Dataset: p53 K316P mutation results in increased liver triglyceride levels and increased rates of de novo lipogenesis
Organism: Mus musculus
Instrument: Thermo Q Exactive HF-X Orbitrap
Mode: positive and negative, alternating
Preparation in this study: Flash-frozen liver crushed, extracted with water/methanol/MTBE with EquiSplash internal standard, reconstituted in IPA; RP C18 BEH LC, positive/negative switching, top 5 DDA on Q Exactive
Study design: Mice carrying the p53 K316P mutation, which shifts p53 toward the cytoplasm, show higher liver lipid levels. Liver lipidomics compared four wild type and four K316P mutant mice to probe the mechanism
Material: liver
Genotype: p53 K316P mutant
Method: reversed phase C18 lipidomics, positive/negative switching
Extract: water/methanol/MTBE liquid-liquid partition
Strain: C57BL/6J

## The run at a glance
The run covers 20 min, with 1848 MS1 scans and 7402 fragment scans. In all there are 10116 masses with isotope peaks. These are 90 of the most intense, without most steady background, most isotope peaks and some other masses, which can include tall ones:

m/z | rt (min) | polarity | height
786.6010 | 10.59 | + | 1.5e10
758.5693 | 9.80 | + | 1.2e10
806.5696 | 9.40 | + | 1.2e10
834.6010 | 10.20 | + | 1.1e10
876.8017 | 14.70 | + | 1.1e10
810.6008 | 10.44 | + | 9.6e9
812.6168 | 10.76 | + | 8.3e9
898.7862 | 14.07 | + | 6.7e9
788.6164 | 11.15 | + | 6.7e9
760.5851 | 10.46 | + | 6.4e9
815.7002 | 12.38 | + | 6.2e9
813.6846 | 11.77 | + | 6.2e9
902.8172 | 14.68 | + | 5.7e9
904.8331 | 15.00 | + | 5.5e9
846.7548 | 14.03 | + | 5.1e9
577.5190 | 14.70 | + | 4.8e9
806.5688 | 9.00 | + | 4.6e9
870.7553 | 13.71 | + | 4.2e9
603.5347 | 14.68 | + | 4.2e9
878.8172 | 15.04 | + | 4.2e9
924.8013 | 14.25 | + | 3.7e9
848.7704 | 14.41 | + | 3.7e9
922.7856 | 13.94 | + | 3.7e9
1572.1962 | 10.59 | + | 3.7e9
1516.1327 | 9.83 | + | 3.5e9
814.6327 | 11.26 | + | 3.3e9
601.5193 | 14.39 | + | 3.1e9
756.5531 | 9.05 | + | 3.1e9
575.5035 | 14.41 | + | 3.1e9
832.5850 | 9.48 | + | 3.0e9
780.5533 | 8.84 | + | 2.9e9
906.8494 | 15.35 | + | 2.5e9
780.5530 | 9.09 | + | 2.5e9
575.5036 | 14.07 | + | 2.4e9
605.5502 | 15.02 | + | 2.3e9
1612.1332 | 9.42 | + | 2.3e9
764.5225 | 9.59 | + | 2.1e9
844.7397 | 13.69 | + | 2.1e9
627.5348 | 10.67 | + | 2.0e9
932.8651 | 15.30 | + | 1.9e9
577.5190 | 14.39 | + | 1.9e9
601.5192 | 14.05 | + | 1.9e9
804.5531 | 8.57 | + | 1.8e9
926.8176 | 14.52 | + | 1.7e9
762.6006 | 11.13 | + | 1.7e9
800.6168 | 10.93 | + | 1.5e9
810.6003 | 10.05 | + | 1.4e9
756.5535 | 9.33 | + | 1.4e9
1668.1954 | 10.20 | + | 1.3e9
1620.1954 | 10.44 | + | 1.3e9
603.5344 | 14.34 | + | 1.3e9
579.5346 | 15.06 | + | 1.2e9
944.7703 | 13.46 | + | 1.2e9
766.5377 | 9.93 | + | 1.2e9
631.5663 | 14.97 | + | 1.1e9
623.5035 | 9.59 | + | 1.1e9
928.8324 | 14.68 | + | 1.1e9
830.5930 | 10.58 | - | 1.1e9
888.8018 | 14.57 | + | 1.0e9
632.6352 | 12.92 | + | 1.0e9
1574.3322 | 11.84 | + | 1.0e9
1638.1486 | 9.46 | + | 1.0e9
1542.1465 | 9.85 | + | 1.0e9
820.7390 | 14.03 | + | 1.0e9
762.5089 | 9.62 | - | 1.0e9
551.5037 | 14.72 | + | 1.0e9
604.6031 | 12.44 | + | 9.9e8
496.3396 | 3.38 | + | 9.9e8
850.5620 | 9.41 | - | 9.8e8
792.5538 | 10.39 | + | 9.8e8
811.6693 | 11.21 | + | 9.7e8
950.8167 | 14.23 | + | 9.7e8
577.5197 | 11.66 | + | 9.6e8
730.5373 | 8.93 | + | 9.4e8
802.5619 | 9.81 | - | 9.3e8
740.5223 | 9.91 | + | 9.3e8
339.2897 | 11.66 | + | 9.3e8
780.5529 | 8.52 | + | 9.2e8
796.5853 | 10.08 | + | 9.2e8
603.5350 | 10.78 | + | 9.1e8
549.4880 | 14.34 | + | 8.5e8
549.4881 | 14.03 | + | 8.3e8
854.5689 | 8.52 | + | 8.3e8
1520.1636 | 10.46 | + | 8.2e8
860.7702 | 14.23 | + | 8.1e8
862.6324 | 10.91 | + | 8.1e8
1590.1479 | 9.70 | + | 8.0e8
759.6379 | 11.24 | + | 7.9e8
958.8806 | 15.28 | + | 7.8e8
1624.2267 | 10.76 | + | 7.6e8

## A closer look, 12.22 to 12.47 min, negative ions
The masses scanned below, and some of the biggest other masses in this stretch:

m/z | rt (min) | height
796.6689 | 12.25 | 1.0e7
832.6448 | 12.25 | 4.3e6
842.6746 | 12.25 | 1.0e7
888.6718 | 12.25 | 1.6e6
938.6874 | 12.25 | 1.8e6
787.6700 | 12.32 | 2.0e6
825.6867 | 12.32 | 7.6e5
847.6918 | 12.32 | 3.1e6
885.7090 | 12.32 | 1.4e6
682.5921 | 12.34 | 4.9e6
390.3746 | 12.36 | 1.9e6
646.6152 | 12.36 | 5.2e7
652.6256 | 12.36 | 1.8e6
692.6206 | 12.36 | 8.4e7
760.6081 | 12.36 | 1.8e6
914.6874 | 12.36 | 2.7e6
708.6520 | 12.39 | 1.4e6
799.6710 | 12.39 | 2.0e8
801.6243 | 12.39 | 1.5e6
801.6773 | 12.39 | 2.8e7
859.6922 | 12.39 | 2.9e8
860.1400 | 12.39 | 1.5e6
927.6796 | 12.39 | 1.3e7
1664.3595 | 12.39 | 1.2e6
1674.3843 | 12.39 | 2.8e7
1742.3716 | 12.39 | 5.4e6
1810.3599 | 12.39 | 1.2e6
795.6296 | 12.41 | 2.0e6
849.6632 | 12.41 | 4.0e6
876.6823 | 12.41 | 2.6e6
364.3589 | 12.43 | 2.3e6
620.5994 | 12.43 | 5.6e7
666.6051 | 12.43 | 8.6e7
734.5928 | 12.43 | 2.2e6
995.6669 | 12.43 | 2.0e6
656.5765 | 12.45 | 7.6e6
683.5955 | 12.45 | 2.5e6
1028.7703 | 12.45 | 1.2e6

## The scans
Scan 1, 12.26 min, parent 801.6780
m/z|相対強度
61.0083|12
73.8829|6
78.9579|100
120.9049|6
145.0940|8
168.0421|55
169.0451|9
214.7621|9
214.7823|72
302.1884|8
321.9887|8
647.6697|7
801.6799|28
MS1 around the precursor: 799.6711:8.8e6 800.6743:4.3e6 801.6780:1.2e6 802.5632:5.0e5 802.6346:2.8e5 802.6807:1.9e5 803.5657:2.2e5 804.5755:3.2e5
Best ion formula, uncertain: C46H92N2O6P-. The selected precursor is its M+2 isotope peak.

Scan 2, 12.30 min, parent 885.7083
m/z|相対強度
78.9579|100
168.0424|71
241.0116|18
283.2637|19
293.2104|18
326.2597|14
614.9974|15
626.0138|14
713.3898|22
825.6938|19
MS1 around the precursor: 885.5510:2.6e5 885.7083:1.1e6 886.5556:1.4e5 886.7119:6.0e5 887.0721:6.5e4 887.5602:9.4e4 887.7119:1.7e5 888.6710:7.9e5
Best ion formula, uncertain: C50H98N2O8P-. A better scan would help confirm this.

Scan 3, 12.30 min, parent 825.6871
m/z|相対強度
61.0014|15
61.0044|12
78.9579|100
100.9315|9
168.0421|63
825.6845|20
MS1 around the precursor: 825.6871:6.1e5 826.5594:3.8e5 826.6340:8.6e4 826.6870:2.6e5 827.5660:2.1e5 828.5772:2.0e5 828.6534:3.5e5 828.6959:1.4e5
Best ion formula, uncertain: C48H94N2O6P-. Another ion of the same compound would help confirm this.

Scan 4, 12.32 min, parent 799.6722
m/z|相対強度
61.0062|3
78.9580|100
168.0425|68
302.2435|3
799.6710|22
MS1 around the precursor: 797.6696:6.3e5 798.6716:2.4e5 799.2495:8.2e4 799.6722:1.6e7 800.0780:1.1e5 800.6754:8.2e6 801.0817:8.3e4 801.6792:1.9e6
Best ion formula, uncertain: C46H92N2O6P-.

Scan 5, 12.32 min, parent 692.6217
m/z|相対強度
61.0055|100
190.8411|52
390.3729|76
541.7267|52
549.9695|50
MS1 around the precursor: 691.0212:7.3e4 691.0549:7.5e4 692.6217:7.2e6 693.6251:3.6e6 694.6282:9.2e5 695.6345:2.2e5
Best ion formula, uncertain: C43H82NO5-. A better scan would help confirm this. Some main peaks are unassigned, so the spectrum may be mixed.

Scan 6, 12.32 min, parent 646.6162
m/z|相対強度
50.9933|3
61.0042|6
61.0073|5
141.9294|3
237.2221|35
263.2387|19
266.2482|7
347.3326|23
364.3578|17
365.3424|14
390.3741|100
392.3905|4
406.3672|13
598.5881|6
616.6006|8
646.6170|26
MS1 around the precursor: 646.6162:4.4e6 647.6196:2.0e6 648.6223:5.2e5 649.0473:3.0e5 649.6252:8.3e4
Comes out with scan 5, and together they fit one molecule, C42H81NO3, as [M+HCOO]- there and [M-H]- here. So this ion is probably C42H80NO3-.
Assigned peaks:
  263.2387: C18H31O-
  347.3326: C24H43O-
  365.3424: C24H45O2-
  390.3741: C26H48NO-
  646.6170: precursor

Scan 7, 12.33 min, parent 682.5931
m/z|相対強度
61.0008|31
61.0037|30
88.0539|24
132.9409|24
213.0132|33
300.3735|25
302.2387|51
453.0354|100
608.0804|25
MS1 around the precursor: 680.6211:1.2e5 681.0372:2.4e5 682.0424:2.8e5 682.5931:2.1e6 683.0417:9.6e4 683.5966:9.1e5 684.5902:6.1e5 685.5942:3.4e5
Comes out with scan 6, and together they fit one molecule, C42H81NO3, as [M-H]- there and [M+Cl]- here. So this ion is probably C42H81ClNO3-.

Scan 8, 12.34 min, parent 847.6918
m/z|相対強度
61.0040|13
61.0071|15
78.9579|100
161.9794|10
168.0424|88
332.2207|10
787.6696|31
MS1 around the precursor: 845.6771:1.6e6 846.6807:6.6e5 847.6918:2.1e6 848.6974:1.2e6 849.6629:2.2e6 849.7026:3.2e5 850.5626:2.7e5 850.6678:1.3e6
Lipid: SM 41:0;O2 (C46H95N2O6P, [M+HCOO]-).
Assigned peaks:
  787.6696: C45H92N2O6P- (C2H4O2 lost)

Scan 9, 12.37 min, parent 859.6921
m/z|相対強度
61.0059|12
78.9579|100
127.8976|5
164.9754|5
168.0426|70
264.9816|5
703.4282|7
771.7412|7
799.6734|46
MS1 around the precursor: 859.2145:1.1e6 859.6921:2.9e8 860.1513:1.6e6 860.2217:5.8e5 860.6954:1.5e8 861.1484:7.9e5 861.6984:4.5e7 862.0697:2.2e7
sphingomyelin; SM 42:1;O2; C47H95N2O6P; [M+HCOO]-.
Assigned peaks:
  168.0426: C8H8O4-•
  799.6734: C46H92N2O6P- (C2H4O2 lost)

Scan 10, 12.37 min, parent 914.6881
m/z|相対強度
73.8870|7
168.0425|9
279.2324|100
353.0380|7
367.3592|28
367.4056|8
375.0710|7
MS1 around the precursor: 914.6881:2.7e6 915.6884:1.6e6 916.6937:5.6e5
Ion formula C51H97NO10P-; adduct and structure open. A better scan would help confirm this.

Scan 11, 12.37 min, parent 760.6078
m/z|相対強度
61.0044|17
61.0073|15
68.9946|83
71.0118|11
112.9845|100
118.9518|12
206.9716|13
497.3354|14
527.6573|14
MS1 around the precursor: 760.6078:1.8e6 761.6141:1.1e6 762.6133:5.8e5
Elutes with scan 6, and together they fit one molecule, C42H81NO3, as [M-H]- there and [M+CF3COO]- here. Without that clue: Best ion formula, uncertain: C44H83NNaO7-. Another ion of the same compound would help confirm this.

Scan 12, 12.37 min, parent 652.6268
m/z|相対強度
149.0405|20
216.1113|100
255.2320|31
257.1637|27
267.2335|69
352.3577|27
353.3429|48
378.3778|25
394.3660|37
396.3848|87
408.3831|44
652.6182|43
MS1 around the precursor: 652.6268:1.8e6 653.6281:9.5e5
Best ion formula, uncertain: C41H82NO4-. A better scan would help confirm this.

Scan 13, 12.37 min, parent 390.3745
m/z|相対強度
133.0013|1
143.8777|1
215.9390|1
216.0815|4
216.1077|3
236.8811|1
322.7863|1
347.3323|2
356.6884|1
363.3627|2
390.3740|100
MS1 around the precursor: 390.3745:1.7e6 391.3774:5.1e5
Comes out with scan 6, whose fragments include this mass, so it may be a piece formed before the scan. Going by this scan only: Best ion formula, uncertain: C26H48NO-. A better scan would help confirm this.

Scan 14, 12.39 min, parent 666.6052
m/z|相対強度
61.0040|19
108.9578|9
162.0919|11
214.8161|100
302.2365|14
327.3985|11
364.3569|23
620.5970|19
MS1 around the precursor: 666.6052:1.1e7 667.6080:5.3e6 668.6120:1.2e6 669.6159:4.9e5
Best ion formula, uncertain: C41H80NO5-. Some main peaks are unassigned, so the spectrum may be mixed.

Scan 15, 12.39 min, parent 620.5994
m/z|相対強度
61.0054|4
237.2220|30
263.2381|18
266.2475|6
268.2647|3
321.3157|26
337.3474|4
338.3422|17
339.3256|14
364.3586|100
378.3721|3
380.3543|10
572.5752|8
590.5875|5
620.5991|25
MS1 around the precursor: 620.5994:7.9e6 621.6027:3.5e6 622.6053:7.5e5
Comes out with scan 14, and the two masses fit one molecule, C40H79NO3, as [M+HCOO]- there and [M-H]- here. Probably Cer 40:1;O2, C40H79NO3, as [M-H]-. Another ion of the same compound would help confirm this.
Assigned peaks:
  263.2381: C18H31O-
  364.3586: C24H46NO-
  380.3543: C24H46NO2-
  620.5991: precursor

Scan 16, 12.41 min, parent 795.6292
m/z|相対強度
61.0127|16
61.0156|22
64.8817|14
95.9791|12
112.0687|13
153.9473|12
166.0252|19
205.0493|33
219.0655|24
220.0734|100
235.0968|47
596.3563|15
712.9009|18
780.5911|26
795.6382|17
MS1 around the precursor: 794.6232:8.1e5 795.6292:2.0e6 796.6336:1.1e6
Best ion formula, uncertain: C54H83O4-. A better scan would help confirm this.

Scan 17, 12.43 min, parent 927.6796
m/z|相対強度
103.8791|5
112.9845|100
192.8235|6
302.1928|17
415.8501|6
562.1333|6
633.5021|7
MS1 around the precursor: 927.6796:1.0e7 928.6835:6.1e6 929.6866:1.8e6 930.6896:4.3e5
Elutes with scan 9, and together they fit one molecule, C47H95N2O6P, as [M+HCOO]- there and [M+HCOO+HCOONa]- here. So this ion is probably C49H97N2NaO10P-.

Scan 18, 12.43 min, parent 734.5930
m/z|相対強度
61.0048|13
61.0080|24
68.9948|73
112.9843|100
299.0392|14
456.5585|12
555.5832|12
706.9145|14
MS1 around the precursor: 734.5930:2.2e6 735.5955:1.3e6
Appears at about the same time as scan 15, and the two masses fit one molecule, C40H79NO3, as [M-H]- there and [M+CF3COO]- here. From this scan alone: Best ion formula, uncertain: C42H81NNaO7-. Another ion of the same compound would help confirm this.

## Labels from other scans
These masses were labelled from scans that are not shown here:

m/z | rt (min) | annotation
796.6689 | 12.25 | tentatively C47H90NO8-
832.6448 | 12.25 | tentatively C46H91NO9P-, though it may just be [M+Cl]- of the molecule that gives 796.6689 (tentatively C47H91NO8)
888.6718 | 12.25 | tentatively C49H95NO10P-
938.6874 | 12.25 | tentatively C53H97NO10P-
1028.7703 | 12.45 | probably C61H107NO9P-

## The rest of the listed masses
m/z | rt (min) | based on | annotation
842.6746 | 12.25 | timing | probably [M+HCOO]- of the molecule that gives 796.6689 (tentatively C47H91NO8)
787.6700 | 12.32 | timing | probably an in-source fragment of the molecule that gives 847.6918 (SM 41:0;O2)
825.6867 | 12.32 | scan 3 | tentatively C48H94N2O6P-
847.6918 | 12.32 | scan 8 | SM 41:0;O2, C46H95N2O6P [M+HCOO]-
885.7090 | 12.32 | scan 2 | tentatively C50H98N2O8P-
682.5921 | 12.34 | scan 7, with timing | probably [M+Cl]- of the molecule that gives 646.6152 (C42H81NO3)
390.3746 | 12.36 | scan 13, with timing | C26H48NO-, probably an in-source fragment of the molecule that gives 646.6152 (C42H81NO3)
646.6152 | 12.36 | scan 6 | probably C42H81NO3 [M-H]-
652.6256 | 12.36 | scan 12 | tentatively C41H82NO4-
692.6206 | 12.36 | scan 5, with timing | probably [M+HCOO]- of the molecule that gives 646.6152 (C42H81NO3)
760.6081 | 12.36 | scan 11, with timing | tentatively C44H83NNaO7-, though it may just be [M+CF3COO]- of the molecule that gives 646.6152 (C42H81NO3)
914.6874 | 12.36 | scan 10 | probably C51H97NO10P-
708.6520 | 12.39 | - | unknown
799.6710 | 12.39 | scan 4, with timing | C46H92N2O6P-, probably an in-source fragment of the molecule that gives 859.6922 (SM 42:1;O2)
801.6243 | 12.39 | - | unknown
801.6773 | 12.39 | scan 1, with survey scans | probably an isotope peak of 799.6710
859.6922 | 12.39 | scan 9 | SM 42:1;O2, C47H95N2O6P [M+HCOO]-
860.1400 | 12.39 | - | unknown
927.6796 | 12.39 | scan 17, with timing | probably [M+HCOO+HCOONa]- of the molecule that gives 859.6922 (SM 42:1;O2)
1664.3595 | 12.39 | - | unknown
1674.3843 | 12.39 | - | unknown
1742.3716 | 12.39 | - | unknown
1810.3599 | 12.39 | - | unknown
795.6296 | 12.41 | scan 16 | tentatively C54H83O4-
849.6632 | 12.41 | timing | probably [M+Cl]- of the molecule that gives 859.6922 (SM 42:1;O2)
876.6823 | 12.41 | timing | probably [M+NO3]- of the molecule that gives 859.6922 (SM 42:1;O2)
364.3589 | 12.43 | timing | probably an in-source fragment of the molecule that gives 620.5994 (likely Cer 40:1;O2)
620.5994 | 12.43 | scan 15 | likely Cer 40:1;O2, C40H79NO3 [M-H]-
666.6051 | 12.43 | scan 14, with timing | probably [M+HCOO]- of the molecule that gives 620.5994 (likely Cer 40:1;O2)
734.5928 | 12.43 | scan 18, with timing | tentatively C42H81NNaO7-, though it may just be [M+CF3COO]- of the molecule that gives 620.5994 (likely Cer 40:1;O2)
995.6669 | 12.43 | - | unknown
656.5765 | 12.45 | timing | probably [M+Cl]- of the molecule that gives 620.5994 (likely Cer 40:1;O2)
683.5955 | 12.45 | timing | probably [M+NO3]- of the molecule that gives 620.5994 (likely Cer 40:1;O2)

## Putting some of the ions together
- At 12.25 min, 2 masses probably come from one molecule, C47H91NO8: 796.6689 [M-H]- and 842.6746 [M+HCOO]-.
- At 12.32 min, 2 masses probably come from one molecule, SM 41:0;O2 (C46H95N2O6P): 847.6918 [M+HCOO]- and 787.6700 fragment.
- At 12.36 min, 4 masses probably come from one molecule, C42H81NO3: 646.6152 [M-H]-, 692.6206 [M+HCOO]-, 682.5921 [M+Cl]- and 390.3746 fragment.
- At 12.39 min, 5 masses probably come from one molecule, SM 42:1;O2 (C47H95N2O6P): 859.6922 [M+HCOO]-, 849.6632 [M+Cl]-, 876.6823 [M+NO3]-, 927.6796 [M+HCOO+HCOONa]- and 799.6710 fragment.
- At 12.43 min, 5 masses probably come from one molecule, likely Cer 40:1;O2 (C40H79NO3): 620.5994 [M-H]-, 666.6051 [M+HCOO]-, 656.5765 [M+Cl]-, 683.5955 [M+NO3]- and 364.3589 fragment.